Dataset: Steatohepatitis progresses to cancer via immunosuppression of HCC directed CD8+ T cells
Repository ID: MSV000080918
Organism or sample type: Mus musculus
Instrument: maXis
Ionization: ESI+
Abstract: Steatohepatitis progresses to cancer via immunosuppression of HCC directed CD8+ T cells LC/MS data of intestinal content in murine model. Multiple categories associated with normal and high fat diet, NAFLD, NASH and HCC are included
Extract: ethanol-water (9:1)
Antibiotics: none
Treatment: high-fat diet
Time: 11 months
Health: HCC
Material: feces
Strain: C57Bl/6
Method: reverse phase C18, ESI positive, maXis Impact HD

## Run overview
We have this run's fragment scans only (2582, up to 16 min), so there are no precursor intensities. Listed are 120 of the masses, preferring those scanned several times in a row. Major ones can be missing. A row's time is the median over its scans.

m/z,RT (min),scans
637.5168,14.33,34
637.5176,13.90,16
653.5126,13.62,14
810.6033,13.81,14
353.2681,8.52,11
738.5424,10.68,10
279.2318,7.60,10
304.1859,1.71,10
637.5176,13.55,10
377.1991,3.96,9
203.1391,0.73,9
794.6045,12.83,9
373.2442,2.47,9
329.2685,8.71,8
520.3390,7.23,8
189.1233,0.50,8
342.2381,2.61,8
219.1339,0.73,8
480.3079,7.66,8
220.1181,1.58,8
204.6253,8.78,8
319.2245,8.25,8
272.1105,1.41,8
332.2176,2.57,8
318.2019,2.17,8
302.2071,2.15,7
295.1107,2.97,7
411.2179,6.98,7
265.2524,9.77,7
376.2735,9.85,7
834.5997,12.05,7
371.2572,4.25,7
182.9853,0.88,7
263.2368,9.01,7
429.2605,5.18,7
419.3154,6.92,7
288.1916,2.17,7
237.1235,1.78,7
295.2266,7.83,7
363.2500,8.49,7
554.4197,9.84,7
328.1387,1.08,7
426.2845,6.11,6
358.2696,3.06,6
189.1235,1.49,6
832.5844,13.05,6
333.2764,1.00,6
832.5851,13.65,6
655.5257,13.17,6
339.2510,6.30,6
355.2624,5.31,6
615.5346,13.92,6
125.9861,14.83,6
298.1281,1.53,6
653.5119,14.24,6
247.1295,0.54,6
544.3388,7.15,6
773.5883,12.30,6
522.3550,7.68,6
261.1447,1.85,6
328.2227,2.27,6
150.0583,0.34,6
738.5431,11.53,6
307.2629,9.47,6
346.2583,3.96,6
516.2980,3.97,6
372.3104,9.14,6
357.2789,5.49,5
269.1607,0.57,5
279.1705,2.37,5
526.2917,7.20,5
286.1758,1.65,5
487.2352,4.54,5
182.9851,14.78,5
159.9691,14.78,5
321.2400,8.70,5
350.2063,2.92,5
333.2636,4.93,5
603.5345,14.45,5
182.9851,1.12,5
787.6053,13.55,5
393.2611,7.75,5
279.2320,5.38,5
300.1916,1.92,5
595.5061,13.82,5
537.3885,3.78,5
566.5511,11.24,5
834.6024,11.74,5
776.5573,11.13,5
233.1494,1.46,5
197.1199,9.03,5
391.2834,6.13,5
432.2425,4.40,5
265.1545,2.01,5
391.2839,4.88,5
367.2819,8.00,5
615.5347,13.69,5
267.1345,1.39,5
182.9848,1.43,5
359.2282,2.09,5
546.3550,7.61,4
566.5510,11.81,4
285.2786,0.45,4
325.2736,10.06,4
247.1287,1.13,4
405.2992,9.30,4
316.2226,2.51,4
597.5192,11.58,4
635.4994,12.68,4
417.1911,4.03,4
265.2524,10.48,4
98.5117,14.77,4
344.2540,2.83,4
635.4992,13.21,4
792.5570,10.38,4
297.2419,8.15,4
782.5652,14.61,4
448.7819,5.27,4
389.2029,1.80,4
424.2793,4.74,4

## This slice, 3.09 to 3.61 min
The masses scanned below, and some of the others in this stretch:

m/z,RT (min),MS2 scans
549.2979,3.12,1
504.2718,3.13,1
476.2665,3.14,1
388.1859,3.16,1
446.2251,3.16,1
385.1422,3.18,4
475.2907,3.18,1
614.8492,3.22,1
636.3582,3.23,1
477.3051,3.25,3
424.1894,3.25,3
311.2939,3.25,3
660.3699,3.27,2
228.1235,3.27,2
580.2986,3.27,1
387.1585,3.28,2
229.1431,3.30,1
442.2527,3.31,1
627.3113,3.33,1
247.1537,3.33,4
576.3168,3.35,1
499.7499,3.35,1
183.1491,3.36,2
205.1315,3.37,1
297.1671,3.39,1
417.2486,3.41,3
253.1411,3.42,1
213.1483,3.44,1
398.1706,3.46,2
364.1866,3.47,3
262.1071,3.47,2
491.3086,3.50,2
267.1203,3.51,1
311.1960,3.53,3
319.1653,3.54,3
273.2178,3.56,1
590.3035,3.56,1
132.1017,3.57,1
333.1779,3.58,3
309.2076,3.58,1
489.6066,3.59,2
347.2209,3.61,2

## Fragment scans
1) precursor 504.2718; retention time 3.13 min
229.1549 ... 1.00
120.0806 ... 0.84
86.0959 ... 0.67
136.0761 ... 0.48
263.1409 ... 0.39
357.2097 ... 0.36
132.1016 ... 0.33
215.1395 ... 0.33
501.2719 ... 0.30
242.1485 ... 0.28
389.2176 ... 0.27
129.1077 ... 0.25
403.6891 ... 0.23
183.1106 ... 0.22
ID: By mass alone: 136.0761 C8H10NO+, 132.1016 C6H14NO2+, 120.0806 C8H10N+, 86.0959 C5H12N+. No confident formula. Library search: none.

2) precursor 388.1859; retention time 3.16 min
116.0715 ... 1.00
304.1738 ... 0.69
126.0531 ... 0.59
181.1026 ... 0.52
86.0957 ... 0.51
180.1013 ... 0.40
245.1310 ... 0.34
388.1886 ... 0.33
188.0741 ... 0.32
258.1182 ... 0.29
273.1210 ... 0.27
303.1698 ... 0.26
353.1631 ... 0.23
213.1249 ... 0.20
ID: Ion formula probably C20H26N3O5+.

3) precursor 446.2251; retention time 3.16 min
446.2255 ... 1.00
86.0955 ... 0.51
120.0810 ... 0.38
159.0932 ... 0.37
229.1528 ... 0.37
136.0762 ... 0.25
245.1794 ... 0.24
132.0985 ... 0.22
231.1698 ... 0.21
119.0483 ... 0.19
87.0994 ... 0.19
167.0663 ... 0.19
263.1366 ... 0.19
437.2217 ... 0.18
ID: By mass alone: 136.0762 C8H10NO+, 120.0810 C8H10N+. No confident formula. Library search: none.

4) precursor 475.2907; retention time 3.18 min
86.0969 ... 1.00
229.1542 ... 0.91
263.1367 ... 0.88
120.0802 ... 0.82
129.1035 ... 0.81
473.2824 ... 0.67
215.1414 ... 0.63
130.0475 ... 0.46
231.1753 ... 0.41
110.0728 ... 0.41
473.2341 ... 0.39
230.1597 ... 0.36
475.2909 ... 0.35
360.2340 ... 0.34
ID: Ion formula probably C25H39N4O5+. Estimated probability 0.59.
Peaks:
- m/z 86.0969 C5H12N+
- m/z 120.0802 C8H10N+
- m/z 215.1414 C13H17N3+•
- m/z 229.1542 C11H21N2O3+
- m/z 475.2909 C25H39N4O5+ (precursor)

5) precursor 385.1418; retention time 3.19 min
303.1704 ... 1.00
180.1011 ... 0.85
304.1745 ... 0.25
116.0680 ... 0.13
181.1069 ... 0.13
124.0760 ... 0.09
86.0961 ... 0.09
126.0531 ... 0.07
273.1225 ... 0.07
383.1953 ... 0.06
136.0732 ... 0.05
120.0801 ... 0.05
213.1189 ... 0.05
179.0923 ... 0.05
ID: By mass alone: 124.0760 C7H10NO+, 86.0961 C5H12N+. Candidate ion formulas, none certain: C17H25N2O6S+ 0.08. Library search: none.

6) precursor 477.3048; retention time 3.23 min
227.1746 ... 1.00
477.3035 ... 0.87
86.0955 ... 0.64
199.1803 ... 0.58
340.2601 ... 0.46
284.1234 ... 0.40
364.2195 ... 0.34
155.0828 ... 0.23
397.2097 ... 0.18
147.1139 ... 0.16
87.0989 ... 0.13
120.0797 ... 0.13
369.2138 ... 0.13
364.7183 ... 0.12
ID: No confident formula. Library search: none.

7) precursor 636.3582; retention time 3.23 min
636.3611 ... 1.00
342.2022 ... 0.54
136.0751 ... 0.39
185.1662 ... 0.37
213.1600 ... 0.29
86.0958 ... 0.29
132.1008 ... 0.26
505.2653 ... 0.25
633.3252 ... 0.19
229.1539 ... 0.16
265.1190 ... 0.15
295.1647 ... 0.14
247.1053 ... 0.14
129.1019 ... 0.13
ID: Ion formula probably C31H50N5O9+. Estimated probability 0.58.
Peaks:
- m/z 86.0958 C5H12N+
- m/z 129.1019 C6H13N2O+
- m/z 136.0751 C8H10NO+
- m/z 213.1600 C11H21N2O2+
- m/z 229.1539 C11H21N2O3+
- m/z 265.1190 C13H17N2O4+
- m/z 295.1647 C15H23N2O4+
- m/z 342.2022 C16H28N3O5+
- m/z 505.2653 C25H37N4O7+
Chance of each structure for C31H49N5O9 [M+H]+:
- CCC(C)C(NC(=O)C(Cc1ccc(O)cc1)NC(=O)C(N)CC(=O)O)C(=O)NC(C(=O)NC(CC(C)C)C(=O)O)C(C)CC 0.08
- CC(C)CC(N)C(=O)NC(C(=O)NC(CCC(=O)O)C(=O)NC(Cc1ccc(O)cc1)C(=O)NC(CC(C)C)C(=O)O)C(C)C (in silico) 0.04
- CCC(C)C(NC(=O)C(CCC(=O)O)NC(=O)C(N)C(C)C)C(=O)NC(CC(C)C)C(=O)NC(Cc1ccc(O)cc1)C(=O)O 0.04
- something else 0.84

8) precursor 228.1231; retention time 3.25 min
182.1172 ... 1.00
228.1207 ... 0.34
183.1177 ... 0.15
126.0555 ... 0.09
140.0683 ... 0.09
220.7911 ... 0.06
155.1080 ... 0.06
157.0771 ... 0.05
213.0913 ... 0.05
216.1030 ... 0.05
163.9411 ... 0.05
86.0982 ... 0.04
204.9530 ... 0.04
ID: Composition C11H18NO4+; not identified further. This scan alone may not settle the call. Estimated probability 0.97.
Peaks:
- m/z 126.0555 C6H8NO2+
- m/z 182.1172 C10H16NO2+
- m/z 228.1207 C11H18NO4+ (precursor)

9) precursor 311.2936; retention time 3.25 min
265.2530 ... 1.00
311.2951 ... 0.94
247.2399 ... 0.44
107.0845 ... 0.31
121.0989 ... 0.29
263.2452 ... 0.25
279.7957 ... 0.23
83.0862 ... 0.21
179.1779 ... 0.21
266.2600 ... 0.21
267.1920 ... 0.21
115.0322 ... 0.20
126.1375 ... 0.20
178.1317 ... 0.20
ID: Likely the lipid FA 18:1 ethyl ester (C20H38O2, [M+H]+). Some main peaks are unassigned, so the spectrum may be mixed.

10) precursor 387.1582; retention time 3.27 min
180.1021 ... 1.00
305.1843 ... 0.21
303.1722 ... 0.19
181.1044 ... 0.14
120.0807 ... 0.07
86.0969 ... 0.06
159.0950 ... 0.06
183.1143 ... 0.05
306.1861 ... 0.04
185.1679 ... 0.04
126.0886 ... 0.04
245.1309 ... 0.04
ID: By mass alone: 120.0807 C8H10N+, 86.0969 C5H12N+. Candidate ion formulas, none certain: C17H27N2O6S+ 0.15. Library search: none.

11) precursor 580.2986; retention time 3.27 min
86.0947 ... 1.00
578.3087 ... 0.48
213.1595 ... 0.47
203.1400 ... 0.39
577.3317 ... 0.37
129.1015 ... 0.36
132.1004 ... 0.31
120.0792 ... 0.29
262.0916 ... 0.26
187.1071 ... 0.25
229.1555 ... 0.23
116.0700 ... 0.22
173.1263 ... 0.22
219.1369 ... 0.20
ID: By mass alone: 116.0700 C5H10NO2+. No confident formula. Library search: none.

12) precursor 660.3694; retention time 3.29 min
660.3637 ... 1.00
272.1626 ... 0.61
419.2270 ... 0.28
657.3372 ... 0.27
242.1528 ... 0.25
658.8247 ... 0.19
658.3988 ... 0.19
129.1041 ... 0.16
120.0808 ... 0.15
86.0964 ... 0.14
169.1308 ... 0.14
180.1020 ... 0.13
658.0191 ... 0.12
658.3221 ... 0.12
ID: By mass alone: 120.0808 C8H10N+, 86.0964 C5H12N+. No confident formula. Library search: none.

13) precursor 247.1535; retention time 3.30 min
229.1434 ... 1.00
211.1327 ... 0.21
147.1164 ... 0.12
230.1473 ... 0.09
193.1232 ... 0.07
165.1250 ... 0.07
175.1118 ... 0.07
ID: Composition C12H23O5+; not identified further. This ion alone may not settle the call. Estimated probability 0.97.
Peaks:
- m/z 147.1164 C11H15+
- m/z 175.1118 C12H15O+
- m/z 211.1327 C12H19O3+
- m/z 229.1434 C12H21O4+

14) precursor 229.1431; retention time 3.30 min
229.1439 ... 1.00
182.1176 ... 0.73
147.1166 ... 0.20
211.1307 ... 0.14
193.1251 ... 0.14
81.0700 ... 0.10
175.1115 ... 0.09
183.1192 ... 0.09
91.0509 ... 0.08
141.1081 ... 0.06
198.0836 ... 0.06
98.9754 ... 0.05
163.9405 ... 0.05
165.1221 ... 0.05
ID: Ion C12H21O4+, likely [M+H]+ of C12H20O4; structure open.

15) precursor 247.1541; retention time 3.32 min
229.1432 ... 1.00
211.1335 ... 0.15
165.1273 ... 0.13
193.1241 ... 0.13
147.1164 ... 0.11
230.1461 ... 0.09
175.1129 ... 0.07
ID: Composition C12H23O5+; not identified further. This ion alone may not settle the call. Estimated probability 0.95.
Peaks:
- m/z 147.1164 C11H15+
- m/z 165.1273 C11H17O+
- m/z 211.1335 C12H19O3+
- m/z 229.1432 C12H21O4+

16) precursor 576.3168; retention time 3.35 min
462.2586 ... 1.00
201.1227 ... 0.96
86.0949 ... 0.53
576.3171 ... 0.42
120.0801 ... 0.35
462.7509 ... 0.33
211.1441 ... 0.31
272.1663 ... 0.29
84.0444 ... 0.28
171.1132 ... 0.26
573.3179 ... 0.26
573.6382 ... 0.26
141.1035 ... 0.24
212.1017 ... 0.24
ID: By mass alone: 171.1132 C8H15N2O2+, 120.0801 C8H10N+, 84.0444 C4H6NO+. No confident formula. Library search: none.

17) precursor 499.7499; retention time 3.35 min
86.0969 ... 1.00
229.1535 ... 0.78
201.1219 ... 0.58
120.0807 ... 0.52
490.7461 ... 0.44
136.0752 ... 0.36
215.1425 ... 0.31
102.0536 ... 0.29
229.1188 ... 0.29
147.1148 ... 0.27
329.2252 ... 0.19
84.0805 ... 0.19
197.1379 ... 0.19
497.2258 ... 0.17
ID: By mass alone: 136.0752 C8H10NO+, 120.0807 C8H10N+, 86.0969 C5H12N+, 84.0805 C5H10N+. No confident formula. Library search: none.

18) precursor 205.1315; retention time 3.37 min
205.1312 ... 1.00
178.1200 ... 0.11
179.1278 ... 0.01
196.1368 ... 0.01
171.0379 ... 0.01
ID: Composition C10H18N2NaO+; not identified further. Estimated probability 0.94.
Peaks:
- m/z 178.1200 C9H17NNaO+
- m/z 205.1312 C10H18N2NaO+ (precursor)

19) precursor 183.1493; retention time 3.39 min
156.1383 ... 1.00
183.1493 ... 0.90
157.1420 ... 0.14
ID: Ion C10H19N2O+, likely [M+H]+ of C10H18N2O; structure open. Estimated probability 0.96.
Peaks:
- m/z 156.1383 C9H18NO+
- m/z 183.1493 C10H19N2O+ (precursor)

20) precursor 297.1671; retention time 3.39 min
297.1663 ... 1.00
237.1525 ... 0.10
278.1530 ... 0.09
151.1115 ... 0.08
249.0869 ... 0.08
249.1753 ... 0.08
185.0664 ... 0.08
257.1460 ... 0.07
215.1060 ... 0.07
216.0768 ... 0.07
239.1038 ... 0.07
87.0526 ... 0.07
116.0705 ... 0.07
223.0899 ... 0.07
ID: Ion formula probably C14H26NaO5+. This ion alone may not settle the call.

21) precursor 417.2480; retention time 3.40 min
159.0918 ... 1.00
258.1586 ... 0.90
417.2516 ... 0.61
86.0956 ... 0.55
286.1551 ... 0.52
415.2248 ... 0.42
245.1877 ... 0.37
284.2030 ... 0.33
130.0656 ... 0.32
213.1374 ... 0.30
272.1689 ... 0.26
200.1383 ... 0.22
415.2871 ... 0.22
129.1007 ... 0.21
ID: Composition C22H33N4O4+; not identified further. This scan alone may not settle the call.

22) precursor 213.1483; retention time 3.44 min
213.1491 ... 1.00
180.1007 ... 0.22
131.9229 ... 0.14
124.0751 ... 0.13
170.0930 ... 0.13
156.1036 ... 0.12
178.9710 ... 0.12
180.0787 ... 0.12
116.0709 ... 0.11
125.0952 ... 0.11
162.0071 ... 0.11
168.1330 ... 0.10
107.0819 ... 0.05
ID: Ion formula probably C12H21O3+. This scan alone may not settle the call.

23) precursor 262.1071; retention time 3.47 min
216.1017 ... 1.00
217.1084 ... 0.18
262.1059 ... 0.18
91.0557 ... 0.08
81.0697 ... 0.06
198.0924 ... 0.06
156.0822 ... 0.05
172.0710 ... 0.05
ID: Composition C14H16NO4+; not identified further. This scan alone may not settle the call. Estimated probability 0.97.
Peaks:
- m/z 81.0697 C6H9+
- m/z 216.1017 C13H14NO2+
- m/z 262.1059 C14H16NO4+ (precursor)

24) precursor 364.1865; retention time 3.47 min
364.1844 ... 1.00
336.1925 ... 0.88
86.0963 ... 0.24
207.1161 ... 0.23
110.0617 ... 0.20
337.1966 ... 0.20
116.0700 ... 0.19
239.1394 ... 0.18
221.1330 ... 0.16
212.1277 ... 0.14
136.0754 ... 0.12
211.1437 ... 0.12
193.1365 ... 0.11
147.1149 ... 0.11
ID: Ion formula probably C18H26N3O5+. This scan alone may not settle the call. Estimated probability 0.87.
Peaks:
- m/z 86.0963 C5H12N+
- m/z 116.0700 C5H10NO2+
- m/z 136.0754 C8H10NO+
- m/z 207.1161 C16H15+
- m/z 211.1437 C11H19N2O2+
- m/z 212.1277 C11H18NO3+
- m/z 221.1330 C17H17+
- m/z 239.1394 C12H19N2O3+
- m/z 336.1925 C17H26N3O4+
- m/z 364.1844 C18H26N3O5+ (precursor)

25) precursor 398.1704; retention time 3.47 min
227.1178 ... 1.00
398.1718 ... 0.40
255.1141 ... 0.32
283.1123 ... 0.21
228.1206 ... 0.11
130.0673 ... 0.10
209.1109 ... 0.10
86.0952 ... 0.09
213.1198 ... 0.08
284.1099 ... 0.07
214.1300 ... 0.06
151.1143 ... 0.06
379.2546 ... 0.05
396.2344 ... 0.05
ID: Ion C21H24N3O5+, likely [M+H]+ of C21H23N3O5; structure open. This scan alone may not settle the call. Estimated probability 0.86.
Peaks:
- m/z 227.1178 C14H15N2O+
- m/z 398.1718 C21H24N3O5+ (precursor)

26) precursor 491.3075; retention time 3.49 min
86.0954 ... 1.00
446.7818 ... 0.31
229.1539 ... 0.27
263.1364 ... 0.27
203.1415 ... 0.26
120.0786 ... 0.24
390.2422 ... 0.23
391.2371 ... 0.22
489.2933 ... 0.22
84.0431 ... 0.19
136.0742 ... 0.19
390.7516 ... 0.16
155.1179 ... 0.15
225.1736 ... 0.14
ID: By mass alone: 155.1179 C8H15N2O+. No confident formula. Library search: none.

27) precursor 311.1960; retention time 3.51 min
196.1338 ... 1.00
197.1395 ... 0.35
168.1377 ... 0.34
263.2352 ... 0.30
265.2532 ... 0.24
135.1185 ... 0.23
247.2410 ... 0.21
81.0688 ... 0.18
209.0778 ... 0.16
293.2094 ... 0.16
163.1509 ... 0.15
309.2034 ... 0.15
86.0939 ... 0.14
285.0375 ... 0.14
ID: Ion formula probably C16H27N2O4+.

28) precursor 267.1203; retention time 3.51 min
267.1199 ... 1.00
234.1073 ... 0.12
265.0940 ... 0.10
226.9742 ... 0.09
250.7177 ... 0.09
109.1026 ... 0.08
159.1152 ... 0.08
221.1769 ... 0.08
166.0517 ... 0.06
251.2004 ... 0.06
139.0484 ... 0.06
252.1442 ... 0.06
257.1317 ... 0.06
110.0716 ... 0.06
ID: Ion formula probably C12H20NaO5+. This ion alone may not settle the call.

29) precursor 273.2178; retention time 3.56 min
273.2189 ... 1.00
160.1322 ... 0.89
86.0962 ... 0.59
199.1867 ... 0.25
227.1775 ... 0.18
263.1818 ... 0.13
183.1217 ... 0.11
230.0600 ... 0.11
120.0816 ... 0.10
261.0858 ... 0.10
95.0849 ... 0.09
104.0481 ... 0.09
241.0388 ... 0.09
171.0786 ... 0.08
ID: By mass alone: 95.0849 C7H11+, 86.0962 C5H12N+. No confident formula. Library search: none.

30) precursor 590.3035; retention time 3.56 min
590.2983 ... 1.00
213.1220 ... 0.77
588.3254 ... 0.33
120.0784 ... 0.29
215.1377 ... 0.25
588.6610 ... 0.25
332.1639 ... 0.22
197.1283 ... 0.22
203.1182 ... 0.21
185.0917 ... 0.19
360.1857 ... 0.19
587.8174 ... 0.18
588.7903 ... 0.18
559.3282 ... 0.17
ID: No confident formula. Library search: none.

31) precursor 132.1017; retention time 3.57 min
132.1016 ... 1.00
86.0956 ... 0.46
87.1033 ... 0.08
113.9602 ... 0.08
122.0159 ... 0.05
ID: [M+H]+ of C6H13NO2; a weak lead is Leucine, CC(C)CC(N)C(=O)O or something close to it. Estimated probability 0.61. Likely class: Carboxylic acids and derivatives.
Peaks:
- m/z 86.0956 C5H12N+
- m/z 132.1016 C6H14NO2+ (precursor)

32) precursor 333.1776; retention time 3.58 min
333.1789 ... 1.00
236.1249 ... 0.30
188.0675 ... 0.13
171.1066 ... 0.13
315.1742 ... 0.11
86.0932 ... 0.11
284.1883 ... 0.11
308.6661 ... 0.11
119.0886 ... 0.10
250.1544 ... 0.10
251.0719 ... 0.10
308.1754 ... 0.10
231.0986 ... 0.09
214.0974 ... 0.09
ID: Ion formula probably C16H26N2NaO4+.

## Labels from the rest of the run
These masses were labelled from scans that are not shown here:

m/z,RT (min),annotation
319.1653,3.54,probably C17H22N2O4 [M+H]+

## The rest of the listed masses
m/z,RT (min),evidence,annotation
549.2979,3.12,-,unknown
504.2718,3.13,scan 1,unknown
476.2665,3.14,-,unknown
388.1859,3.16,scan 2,tentatively C20H26N3O5+
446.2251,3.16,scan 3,unknown
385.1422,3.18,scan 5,unknown
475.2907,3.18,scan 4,tentatively C25H39N4O5+
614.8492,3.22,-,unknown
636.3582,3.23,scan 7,tentatively C31H50N5O9+
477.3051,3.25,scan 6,unknown
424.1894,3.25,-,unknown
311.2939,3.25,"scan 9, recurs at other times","likely FA 18:1 ethyl ester, C20H38O2 [M+H]+ (the spectrum may be mixed) (perhaps background, or a peak's tail)"
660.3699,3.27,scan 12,unknown
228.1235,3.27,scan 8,probably C11H18NO4+
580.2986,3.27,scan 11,unknown
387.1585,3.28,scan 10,unknown
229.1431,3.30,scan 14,probably C12H20O4 [M+H]+
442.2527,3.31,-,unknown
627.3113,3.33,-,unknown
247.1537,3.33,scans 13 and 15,probably C12H23O5+
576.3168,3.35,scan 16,unknown
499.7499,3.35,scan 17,unknown
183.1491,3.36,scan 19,probably C10H18N2O [M+H]+
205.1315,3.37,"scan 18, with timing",probably [M+Na]+ of the molecule that gives 183.1491 (C10H18N2O)
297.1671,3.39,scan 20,tentatively C14H26NaO5+
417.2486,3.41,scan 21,probably C22H33N4O4+
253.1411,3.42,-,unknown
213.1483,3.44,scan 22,tentatively C12H21O3+
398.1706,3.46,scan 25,probably C21H23N3O5 [M+H]+
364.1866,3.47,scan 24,tentatively C18H26N3O5+
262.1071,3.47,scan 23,probably C14H16NO4+
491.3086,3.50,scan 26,unknown
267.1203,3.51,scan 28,tentatively C12H20NaO5+
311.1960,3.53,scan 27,tentatively C16H27N2O4+
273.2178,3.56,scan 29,unknown
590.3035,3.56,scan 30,unknown
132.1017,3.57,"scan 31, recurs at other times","tentatively Leucine or an isomer, C6H13NO2 [M+H]+ (perhaps background, or a peak's tail)"
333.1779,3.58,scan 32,tentatively C16H26N2NaO4+
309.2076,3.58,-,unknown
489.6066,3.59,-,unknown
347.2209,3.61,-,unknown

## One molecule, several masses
- At 3.36 min, 2 masses probably come from one molecule, C10H18N2O: 183.1491 [M+H]+ and 205.1315 [M+Na]+.